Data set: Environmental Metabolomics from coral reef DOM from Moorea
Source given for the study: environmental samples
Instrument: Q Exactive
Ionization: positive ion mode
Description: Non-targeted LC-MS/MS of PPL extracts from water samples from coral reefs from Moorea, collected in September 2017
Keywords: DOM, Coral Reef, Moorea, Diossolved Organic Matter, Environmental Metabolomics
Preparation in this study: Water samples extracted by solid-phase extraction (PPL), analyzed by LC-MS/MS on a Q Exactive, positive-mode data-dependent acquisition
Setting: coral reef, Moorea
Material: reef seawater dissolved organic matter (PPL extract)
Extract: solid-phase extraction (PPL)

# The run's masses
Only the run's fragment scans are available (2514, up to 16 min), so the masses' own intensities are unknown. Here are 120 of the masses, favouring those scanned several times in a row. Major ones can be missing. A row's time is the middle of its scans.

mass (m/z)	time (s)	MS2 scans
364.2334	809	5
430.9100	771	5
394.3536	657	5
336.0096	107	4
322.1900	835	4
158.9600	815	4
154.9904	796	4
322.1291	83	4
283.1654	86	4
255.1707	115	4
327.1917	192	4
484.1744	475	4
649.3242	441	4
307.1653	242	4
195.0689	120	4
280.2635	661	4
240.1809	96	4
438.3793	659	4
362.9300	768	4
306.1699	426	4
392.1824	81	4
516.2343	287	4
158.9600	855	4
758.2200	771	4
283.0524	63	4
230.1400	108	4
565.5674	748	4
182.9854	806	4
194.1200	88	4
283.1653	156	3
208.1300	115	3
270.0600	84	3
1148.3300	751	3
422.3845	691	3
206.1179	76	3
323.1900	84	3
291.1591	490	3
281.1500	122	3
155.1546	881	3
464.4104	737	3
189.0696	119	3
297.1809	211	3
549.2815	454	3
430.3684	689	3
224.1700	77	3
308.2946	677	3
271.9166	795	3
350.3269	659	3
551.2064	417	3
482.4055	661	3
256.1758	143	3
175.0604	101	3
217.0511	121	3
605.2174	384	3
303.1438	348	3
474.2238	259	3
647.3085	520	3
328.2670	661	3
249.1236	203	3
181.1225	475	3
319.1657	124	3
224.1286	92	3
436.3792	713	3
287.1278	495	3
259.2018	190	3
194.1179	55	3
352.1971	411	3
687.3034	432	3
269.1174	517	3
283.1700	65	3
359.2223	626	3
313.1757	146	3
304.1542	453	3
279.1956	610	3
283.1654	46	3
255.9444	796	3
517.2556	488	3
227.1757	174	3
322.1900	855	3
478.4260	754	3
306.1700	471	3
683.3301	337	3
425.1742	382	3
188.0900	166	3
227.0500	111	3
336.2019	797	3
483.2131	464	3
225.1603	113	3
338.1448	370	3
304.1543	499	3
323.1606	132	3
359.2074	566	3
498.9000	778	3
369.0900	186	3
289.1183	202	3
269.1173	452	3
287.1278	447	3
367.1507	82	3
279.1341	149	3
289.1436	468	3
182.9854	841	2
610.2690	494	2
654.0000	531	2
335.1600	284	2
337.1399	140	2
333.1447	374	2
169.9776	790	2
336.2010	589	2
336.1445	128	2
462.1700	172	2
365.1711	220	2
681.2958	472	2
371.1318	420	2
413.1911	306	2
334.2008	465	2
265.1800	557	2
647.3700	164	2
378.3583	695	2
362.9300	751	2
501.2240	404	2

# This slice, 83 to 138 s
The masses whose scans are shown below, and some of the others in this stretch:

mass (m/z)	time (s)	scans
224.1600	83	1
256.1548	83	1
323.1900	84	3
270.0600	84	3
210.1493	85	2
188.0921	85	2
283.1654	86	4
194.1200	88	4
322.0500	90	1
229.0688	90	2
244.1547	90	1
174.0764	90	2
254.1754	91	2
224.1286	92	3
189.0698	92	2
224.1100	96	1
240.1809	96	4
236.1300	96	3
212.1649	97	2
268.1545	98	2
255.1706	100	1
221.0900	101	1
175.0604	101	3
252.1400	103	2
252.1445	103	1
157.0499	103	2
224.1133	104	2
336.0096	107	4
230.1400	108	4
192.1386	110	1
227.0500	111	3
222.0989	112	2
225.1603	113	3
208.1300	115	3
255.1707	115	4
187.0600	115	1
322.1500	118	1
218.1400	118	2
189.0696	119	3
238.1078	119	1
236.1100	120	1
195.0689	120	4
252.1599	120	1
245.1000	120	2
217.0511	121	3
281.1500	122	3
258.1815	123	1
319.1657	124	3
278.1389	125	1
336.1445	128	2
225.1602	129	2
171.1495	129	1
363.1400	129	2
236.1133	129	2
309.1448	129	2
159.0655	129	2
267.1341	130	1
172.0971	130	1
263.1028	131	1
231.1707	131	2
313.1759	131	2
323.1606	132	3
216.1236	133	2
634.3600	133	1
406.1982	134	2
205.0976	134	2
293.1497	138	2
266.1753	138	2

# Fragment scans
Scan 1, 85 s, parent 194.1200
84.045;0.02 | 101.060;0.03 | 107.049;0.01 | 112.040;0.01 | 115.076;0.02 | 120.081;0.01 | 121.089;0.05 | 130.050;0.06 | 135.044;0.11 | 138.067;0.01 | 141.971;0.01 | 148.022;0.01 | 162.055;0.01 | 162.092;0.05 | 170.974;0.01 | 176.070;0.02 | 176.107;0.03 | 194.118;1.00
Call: Ion C11H16NO2+, likely [M+H]+ of C11H15NO2; structure open.
Fragment ions: 84.045 = C4H6NO+; 101.060 = C5H9O2+; 107.049 = C7H7O+; 112.040 = C5H6NO2+; 115.076 = C6H11O2+; 120.081 = C8H10N+; 121.089 = C8H11N+•; 135.044 = C8H7O2+; 162.092 = C10H12NO+; 176.107 = C11H14NO+; 194.118 = C11H16NO2+ precursor

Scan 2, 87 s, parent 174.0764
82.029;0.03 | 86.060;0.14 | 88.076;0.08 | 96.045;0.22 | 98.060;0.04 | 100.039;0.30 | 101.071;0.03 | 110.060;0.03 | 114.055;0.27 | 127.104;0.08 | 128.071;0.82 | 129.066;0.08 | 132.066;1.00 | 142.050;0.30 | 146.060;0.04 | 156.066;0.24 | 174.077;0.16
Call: Ion C7H12NO4+, likely [M+H]+ of C7H11NO4; structure open.
Fragment ions: 86.060 = C4H8NO+; 88.076 = C4H10NO+; 96.045 = C5H6NO+; 100.039 = C4H6NO2+; 114.055 = C5H8NO2+; 128.071 = C6H10NO2+; 132.066 = C5H10NO3+; 142.050 = C6H8NO3+; 156.066 = C7H10NO3+; 174.077 = C7H12NO4+ precursor

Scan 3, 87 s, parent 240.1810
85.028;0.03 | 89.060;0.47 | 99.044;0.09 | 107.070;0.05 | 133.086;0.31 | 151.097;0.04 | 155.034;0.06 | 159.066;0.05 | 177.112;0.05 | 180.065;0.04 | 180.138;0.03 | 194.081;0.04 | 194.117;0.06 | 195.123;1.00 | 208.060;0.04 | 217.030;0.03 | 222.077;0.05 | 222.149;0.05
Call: Ion C10H26NO5+, likely [M+NH4]+ of C10H22O5; structure open. Likely class: Organooxygen compounds.
Candidates for C10H22O5 [M+NH4]+, with the chance of each: 3,6,9,12-Tetraoxatetradecan-1-ol, CCOCCOCCOCCOCCO (0.43); not listed (0.57)
Fragment ions: 89.060 = C4H9O2+; 99.044 = C5H7O2+; 107.070 = C4H11O3+; 151.097 = C6H15O4+; 177.112 = C8H17O4+; 195.123 = C8H19O5+

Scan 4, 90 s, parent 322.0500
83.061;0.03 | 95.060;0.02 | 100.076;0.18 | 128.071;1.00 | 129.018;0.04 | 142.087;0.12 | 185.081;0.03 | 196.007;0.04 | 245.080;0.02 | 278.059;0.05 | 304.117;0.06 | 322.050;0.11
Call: Formula candidates: C13H12N3O5S+, score 0.53. Top candidate: [M+H]+ of C13H11N3O5S. Under C13H12N3O5S+: fragment formulas: 278.059 C12H12N3O3S+, 196.007 C8H6NO3S+. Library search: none.

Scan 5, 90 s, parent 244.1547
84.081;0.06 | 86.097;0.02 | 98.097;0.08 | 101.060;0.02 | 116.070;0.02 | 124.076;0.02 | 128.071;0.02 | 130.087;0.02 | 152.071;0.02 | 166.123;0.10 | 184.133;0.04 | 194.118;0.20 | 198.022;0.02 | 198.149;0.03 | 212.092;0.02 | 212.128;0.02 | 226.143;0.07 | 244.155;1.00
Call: The ion is C12H22NO4+.
Fragment ions: 84.081 = C5H10N+; 86.097 = C5H12N+; 98.097 = C6H12N+; 101.060 = C5H9O2+; 116.070 = C5H10NO2+; 124.076 = C7H10NO+; 128.071 = C6H10NO2+; 130.087 = C6H12NO2+; 166.123 = C10H16NO+; 184.133 = C10H18NO2+; 194.118 = C11H16NO2+; 198.149 = C11H20NO2+; 212.128 = C11H18NO3+; 226.143 = C12H20NO3+; 244.155 = C12H22NO4+ precursor

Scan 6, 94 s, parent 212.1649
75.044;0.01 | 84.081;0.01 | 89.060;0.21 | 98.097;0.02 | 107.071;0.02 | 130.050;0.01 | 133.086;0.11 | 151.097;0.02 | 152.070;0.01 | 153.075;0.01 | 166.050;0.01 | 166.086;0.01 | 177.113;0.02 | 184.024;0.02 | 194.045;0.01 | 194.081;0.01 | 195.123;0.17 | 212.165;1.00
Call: Ion formula probably C12H22NO2+.

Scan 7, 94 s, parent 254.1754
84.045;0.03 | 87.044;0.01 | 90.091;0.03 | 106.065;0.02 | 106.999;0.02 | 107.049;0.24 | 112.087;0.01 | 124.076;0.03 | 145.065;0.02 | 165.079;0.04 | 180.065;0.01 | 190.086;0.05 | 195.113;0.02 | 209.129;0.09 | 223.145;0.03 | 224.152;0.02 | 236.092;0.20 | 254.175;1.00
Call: Ion formula probably C14H24NO3+. This scan alone may not settle the call.

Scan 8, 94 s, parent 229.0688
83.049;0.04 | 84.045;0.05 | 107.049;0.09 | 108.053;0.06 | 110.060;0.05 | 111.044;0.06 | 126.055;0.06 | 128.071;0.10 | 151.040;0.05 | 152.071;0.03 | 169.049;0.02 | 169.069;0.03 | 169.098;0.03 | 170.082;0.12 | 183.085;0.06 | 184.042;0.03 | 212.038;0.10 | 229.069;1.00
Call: Small ions: 152.071 C8H10NO2+, 126.055 C6H8NO2+, 110.060 C6H8NO+, 84.045 C4H6NO+, 83.049 C5H7O+. Commonly read as 84.045 (glutamate or glutamine fragment), though other structures fit. Formula: undetermined. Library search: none.

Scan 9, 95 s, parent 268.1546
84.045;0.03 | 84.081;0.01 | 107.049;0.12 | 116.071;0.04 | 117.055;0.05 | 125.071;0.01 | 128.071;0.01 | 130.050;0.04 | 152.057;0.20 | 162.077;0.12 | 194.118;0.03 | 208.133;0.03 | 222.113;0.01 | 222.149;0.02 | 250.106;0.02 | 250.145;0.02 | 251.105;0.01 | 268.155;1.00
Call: The ion is C14H22NO4+.
Fragment ions: 84.045 = C4H6NO+; 84.081 = C5H10N+; 107.049 = C7H7O+; 116.071 = C5H10NO2+; 117.055 = C5H9O3+; 128.071 = C6H10NO2+; 130.050 = C5H8NO3+; 162.077 = C6H12NO4+; 194.118 = C11H16NO2+; 208.133 = C12H18NO2+; 222.113 = C12H16NO3+; 222.149 = C13H20NO2+; 250.145 = C14H20NO3+; 268.155 = C14H22NO4+ precursor

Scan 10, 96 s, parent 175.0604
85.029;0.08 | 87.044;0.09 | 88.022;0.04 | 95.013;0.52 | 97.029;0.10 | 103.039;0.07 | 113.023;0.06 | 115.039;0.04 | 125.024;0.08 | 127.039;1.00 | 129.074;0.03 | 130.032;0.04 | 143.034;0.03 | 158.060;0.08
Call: The ion is C7H11O5+.
Fragment ions: 85.029 = C4H5O2+; 87.044 = C4H7O2+; 95.013 = C5H3O2+; 97.029 = C5H5O2+; 103.039 = C4H7O3+; 113.023 = C5H5O3+; 115.039 = C5H7O3+; 125.024 = C6H5O3+; 127.039 = C6H7O3+

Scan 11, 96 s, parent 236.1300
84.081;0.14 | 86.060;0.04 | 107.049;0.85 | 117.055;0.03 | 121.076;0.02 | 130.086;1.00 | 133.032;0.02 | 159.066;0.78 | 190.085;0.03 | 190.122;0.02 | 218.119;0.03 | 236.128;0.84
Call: Ion C13H18NO3+, likely [M+H]+ of C13H17NO3; structure open.
Fragment ions: 84.081 = C5H10N+; 107.049 = C7H7O+; 130.086 = C6H12NO2+; 236.128 = C13H18NO3+ precursor

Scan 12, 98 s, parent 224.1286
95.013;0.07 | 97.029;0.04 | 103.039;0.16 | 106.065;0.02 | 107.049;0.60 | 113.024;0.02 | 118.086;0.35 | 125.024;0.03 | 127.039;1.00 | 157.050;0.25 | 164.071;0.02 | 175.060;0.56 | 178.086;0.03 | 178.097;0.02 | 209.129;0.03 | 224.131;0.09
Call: The ion is C12H18NO3+.
Fragment ions: 95.013 = C5H3O2+; 103.039 = C4H7O3+; 107.049 = C7H7O+; 118.086 = C5H12NO2+; 127.039 = C6H7O3+; 224.131 = C12H18NO3+ precursor

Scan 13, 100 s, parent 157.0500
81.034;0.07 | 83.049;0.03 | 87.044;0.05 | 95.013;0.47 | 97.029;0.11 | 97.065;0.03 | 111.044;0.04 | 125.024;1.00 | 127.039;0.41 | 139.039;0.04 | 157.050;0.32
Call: The ion is C7H9O4+.
Fragment ions: 81.034 = C5H5O+; 87.044 = C4H7O2+; 95.013 = C5H3O2+; 97.029 = C5H5O2+; 125.024 = C6H5O3+; 127.039 = C6H7O3+; 139.039 = C7H7O3+; 157.050 = C7H9O4+ precursor

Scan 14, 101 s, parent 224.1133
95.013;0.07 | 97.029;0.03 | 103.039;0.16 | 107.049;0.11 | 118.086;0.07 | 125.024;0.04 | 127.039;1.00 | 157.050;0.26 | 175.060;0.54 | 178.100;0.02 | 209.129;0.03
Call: Ion C8H18NO6+, likely [M+NH4]+ of C8H14O6; structure open.
Fragment ions: 95.013 = C5H3O2+; 103.039 = C4H7O3+; 107.049 = C7H7O+; 127.039 = C6H7O3+; 157.050 = C7H9O4+; 175.060 = C7H11O5+

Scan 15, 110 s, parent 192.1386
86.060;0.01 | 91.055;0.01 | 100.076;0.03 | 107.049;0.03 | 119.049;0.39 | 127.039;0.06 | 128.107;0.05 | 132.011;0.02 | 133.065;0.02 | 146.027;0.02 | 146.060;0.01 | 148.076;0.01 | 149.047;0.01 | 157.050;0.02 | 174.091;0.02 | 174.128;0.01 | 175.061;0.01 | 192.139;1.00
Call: Ion C12H18NO+, likely [M+H]+ of C12H17NO; structure open. Likely class: Benzene and substituted derivatives.
Candidates for C12H17NO [M+H]+, with the chance of each: DEET, CCN(CC)C(=O)c1cccc(C)c1 (0.28); N,N-diethyl-4-methylbenzamide, CCN(CC)C(=O)c1ccc(C)cc1 (0.07); not listed (0.65)
Fragment ions: 100.076 = C5H10NO+; 107.049 = C7H7O+; 119.049 = C8H7O+; 128.107 = C7H14NO+; 133.065 = C9H9O+; 192.139 = C12H18NO+ precursor

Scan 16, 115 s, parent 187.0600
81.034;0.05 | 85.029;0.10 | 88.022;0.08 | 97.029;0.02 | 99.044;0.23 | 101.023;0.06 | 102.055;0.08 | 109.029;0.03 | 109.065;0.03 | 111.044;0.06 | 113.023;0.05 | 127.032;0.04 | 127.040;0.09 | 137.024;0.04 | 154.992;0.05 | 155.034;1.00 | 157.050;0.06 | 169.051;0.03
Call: Ion C8H11O5+, likely [M+H]+ of C8H10O5; structure open.
Fragment ions: 81.034 = C5H5O+; 85.029 = C4H5O2+; 99.044 = C5H7O2+; 101.023 = C4H5O3+; 111.044 = C6H7O2+; 113.023 = C5H5O3+; 137.024 = C7H5O3+; 155.034 = C7H7O4+; 157.050 = C7H9O4+

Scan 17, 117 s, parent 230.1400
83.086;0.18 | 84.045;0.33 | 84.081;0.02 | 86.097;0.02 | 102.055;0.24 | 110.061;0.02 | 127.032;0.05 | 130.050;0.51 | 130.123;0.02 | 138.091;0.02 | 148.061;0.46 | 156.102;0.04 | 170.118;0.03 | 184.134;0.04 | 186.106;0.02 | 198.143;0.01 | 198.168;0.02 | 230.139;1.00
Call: C11H19NO4, [M+H]+, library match (level 2). SMILES O=C(O)CCC(NC1CCCCC1)C(=O)O.
Fragment ions: 83.086 = C6H11+ (*C1CCCCC1); 84.045 = C4H6NO+; 102.055 = C4H8NO2+; 130.050 = C5H8NO3+; 148.061 = C5H10NO4+ (*NC(CCC(=O)O)C(=O)O); 184.134 = C10H18NO2+; 230.139 = C11H20NO4+ precursor

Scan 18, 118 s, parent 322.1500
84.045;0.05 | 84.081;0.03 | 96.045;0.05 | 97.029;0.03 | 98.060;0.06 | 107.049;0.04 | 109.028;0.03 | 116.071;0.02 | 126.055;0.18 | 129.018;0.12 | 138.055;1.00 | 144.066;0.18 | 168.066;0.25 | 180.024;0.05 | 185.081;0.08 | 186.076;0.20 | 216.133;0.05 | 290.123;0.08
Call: Ion C13H24NO8+, likely [M+H]+ of C13H23NO8; structure open. Likely class: Organooxygen compounds.
Fragment ions: 84.045 = C4H6NO+; 96.045 = C5H6NO+; 98.060 = C5H8NO+; 107.049 = C7H7O+; 126.055 = C6H8NO2+; 129.018 = C5H5O4+; 138.055 = C7H8NO2+; 144.066 = C6H10NO3+; 168.066 = C8H10NO3+; 185.081 = C9H13O4+; 186.076 = C8H12NO4+; 290.123 = C12H20NO7+

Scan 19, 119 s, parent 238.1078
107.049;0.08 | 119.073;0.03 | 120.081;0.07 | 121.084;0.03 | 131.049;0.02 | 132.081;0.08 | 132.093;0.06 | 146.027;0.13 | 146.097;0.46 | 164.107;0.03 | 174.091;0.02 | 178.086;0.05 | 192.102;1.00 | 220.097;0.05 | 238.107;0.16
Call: Ion C12H16NO4+, likely [M+H]+ of C12H15NO4; structure open. Likely class: Carboxylic acids and derivatives.
Fragment ions: 107.049 = C7H7O+; 120.081 = C8H10N+; 132.081 = C9H10N+; 146.097 = C10H12N+; 178.086 = C10H12NO2+; 192.102 = C11H14NO2+; 220.097 = C12H14NO3+; 238.107 = C12H16NO4+ precursor

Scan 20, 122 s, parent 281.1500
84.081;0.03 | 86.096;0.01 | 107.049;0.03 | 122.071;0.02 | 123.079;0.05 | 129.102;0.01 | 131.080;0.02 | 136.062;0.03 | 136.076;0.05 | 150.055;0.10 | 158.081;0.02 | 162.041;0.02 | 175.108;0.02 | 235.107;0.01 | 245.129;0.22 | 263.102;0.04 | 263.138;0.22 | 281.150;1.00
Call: Ion C14H21N2O4+, likely [M+H]+ of C14H20N2O4; structure open.
Fragment ions: 84.081 = C5H10N+; 86.096 = C5H12N+; 107.049 = C7H7O+; 129.102 = C6H13N2O+; 136.076 = C8H10NO+; 150.055 = C8H8NO2+; 158.081 = C7H12NO3+; 175.108 = C7H15N2O3+; 235.107 = C12H15N2O3+; 245.129 = C14H17N2O2+; 263.138 = C14H19N2O3+; 281.150 = C14H21N2O4+ precursor

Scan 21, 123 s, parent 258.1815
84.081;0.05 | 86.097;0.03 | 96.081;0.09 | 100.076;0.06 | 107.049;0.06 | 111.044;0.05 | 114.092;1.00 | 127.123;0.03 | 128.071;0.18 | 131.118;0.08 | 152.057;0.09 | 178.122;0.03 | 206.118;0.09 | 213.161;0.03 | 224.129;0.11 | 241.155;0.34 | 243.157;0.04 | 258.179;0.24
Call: Ion C12H24N3O3+, likely [M+H]+ of C12H23N3O3; structure open.
Candidates for C12H23N3O3 [M+H]+, with the chance of each: NC(=O)CCCCCNC(=O)CCCCC(N)=O (in silico) (0.18); not listed (0.82)
Fragment ions: 84.081 = C5H10N+; 96.081 = C6H10N+; 100.076 = C5H10NO+; 107.049 = C7H7O+; 111.044 = C6H7O2+; 114.092 = C6H12NO+; 128.071 = C6H10NO2+; 131.118 = C6H15N2O+; 241.155 = C12H21N2O3+; 258.179 = C12H24N3O3+ precursor

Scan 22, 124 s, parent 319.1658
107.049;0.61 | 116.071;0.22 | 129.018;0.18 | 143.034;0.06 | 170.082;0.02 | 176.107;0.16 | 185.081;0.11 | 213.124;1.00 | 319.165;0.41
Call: Ion C17H23N2O4+, likely [M+H]+ of C17H22N2O4; structure open.
Fragment ions: 107.049 = C7H7O+; 116.071 = C5H10NO2+; 129.018 = C5H5O4+; 143.034 = C6H7O4+; 176.107 = C11H14NO+; 185.081 = C9H13O4+; 213.124 = C10H17N2O3+; 319.165 = C17H23N2O4+ precursor

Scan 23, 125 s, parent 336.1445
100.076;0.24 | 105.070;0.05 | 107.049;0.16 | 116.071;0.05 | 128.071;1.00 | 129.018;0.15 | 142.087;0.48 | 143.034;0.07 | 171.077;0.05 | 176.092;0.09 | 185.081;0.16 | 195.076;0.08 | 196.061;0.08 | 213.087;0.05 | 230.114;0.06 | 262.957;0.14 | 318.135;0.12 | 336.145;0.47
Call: Ion C17H22NO6+, likely [M+H]+ of C17H21NO6; structure open.
Fragment ions: 100.076 = C5H10NO+; 105.070 = C8H9+; 107.049 = C7H7O+; 116.071 = C5H10NO2+; 128.071 = C6H10NO2+; 129.018 = C5H5O4+; 142.087 = C7H12NO2+; 143.034 = C6H7O4+; 176.092 = C7H14NO4+; 185.081 = C9H13O4+; 196.061 = C9H10NO4+; 318.135 = C17H20NO5+; 336.145 = C17H22NO6+ precursor

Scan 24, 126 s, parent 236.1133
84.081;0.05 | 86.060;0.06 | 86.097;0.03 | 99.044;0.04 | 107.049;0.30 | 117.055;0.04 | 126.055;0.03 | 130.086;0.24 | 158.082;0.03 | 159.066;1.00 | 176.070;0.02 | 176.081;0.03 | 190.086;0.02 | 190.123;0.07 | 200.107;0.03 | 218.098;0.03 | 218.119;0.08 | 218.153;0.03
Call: The ion is C9H18NO6+.
Fragment ions: 107.049 = C7H7O+; 159.066 = C7H11O4+

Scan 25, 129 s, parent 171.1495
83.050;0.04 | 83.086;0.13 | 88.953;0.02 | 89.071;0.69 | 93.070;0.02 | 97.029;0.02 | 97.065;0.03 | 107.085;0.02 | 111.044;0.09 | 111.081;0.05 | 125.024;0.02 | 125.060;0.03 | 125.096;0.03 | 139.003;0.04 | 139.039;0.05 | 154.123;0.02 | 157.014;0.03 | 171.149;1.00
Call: Ion C9H19N2O+, likely [M+H]+ of C9H18N2O; structure open.
Fragment ions: 83.050 = C5H7O+; 83.086 = C6H11+; 89.071 = C3H9N2O+; 97.065 = C6H9O+; 111.081 = C7H11O+; 171.149 = C9H19N2O+ precursor

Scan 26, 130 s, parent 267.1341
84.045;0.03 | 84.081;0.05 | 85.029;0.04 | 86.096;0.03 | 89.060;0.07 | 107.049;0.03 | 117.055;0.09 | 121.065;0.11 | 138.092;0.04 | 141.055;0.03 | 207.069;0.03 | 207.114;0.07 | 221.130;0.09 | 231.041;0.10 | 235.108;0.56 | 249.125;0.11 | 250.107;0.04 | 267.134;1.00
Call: The ion is C13H19N2O4+.
Fragment ions: 84.045 = C4H6NO+; 84.081 = C5H10N+; 85.029 = C4H5O2+; 86.096 = C5H12N+; 89.060 = C4H9O2+; 107.049 = C7H7O+; 117.055 = C5H9O3+; 121.065 = C8H9O+; 138.092 = C8H12NO+; 141.055 = C7H9O3+; 207.114 = C11H15N2O2+; 221.130 = C12H17N2O2+; 235.108 = C12H15N2O3+; 250.107 = C13H16NO4+; 267.134 = C13H19N2O4+ precursor

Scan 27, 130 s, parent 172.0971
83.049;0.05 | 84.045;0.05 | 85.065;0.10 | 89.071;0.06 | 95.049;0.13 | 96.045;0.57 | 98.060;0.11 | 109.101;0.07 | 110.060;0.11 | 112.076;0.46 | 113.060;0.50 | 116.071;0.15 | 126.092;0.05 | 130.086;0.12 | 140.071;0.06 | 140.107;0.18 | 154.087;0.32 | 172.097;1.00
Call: The ion is C8H14NO3+.
Fragment ions: 83.049 = C5H7O+; 84.045 = C4H6NO+; 85.065 = C5H9O+; 95.049 = C6H7O+; 96.045 = C5H6NO+; 98.060 = C5H8NO+; 110.060 = C6H8NO+; 112.076 = C6H10NO+; 113.060 = C6H9O2+; 116.071 = C5H10NO2+; 126.092 = C7H12NO+; 130.086 = C6H12NO2+; 140.071 = C7H10NO2+; 154.087 = C8H12NO2+; 172.097 = C8H14NO3+ precursor

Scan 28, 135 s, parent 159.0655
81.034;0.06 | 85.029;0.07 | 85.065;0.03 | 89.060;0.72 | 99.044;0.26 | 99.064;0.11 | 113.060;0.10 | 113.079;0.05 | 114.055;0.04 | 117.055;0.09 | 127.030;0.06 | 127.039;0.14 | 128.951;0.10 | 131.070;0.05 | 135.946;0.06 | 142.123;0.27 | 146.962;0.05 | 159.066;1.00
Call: The ion is C7H11O4+. Possibly formed in the source.
Fragment ions: 81.034 = C5H5O+; 85.029 = C4H5O2+; 85.065 = C5H9O+; 89.060 = C4H9O2+; 99.044 = C5H7O2+; 113.060 = C6H9O2+; 117.055 = C5H9O3+; 127.039 = C6H7O3+; 131.070 = C6H11O3+; 159.066 = C7H11O4+ precursor

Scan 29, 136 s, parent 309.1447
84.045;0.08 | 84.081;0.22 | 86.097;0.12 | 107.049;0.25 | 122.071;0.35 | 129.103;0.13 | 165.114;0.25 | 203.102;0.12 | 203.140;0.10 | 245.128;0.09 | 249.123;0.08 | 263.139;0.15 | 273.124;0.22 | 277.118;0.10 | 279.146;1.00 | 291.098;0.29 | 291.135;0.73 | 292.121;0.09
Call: Neutral losses: H2O to 291.135, 2 H2O to 273.124, CH2O2 to 263.139. Small ions: 165.114 C8H13N4+, 129.103 C6H13N2O+, 122.071 C6H8N3+, 107.049 C7H7O+, 86.097 C5H12N+, 84.081 C5H10N+, 84.045 C4H6NO+. Commonly read as 84.081 (lysine or pipecolate immonium), though other structures fit. Formula: undetermined. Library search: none.

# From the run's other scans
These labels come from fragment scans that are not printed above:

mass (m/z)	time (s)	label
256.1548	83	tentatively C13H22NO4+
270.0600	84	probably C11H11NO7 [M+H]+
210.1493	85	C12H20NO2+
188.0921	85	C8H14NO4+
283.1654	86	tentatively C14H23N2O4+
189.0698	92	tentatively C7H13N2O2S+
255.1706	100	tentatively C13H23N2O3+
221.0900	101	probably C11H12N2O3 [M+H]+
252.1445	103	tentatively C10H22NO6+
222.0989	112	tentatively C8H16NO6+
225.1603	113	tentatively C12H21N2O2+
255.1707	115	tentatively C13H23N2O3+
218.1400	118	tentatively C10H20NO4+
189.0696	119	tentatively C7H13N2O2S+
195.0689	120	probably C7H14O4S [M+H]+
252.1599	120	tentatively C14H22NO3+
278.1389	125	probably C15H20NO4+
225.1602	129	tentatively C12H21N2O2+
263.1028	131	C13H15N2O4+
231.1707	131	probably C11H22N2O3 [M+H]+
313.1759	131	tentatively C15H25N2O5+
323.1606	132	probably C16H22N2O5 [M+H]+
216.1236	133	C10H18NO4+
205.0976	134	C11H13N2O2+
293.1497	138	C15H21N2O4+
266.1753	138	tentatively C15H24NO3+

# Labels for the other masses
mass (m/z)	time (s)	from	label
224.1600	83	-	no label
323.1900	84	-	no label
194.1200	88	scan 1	probably C11H15NO2 [M+H]+
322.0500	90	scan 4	no label
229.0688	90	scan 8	no label
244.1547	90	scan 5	C12H22NO4+
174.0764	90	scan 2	probably C7H11NO4 [M+H]+
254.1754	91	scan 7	tentatively C14H24NO3+
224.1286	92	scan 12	C12H18NO3+
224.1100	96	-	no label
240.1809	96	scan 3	probably C10H22O5 [M+NH4]+
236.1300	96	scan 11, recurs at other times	probably C13H17NO3 [M+H]+ (perhaps background, or a peak's tail)
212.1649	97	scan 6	tentatively C12H22NO2+
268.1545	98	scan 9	C14H22NO4+
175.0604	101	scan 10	C7H11O5+
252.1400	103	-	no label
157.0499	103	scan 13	C7H9O4+
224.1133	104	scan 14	probably C8H14O6 [M+NH4]+
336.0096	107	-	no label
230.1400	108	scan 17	putatively O=C(O)CCC(NC1CCCCC1)C(=O)O, C11H19NO4 [M+H]+
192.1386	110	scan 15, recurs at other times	probably C12H17NO [M+H]+ (perhaps background, or a peak's tail)
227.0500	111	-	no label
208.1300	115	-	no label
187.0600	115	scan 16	probably C8H10O5 [M+H]+
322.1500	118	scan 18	probably C13H23NO8 [M+H]+
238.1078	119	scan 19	probably C12H15NO4 [M+H]+
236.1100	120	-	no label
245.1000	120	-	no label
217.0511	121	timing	probably [M+Na]+ of the molecule that gives 195.0689 (C7H14O4S)
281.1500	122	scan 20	probably C14H20N2O4 [M+H]+
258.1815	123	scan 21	probably C12H23N3O3 [M+H]+
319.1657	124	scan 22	probably C17H22N2O4 [M+H]+
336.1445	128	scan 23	probably C17H21NO6 [M+H]+
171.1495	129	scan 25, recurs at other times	probably C9H18N2O [M+H]+ (perhaps background, or a peak's tail)
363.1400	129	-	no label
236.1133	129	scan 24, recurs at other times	C9H18NO6+ (perhaps background, or a peak's tail)
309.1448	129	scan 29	no label
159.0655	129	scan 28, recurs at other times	C7H11O4+ (perhaps background, or a peak's tail)
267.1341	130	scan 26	C13H19N2O4+
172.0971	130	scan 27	C8H14NO3+
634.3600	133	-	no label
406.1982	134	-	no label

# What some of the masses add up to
- At 120 s, 2 masses probably come from one molecule, C7H14O4S: 195.0689 [M+H]+ and 217.0511 [M+Na]+.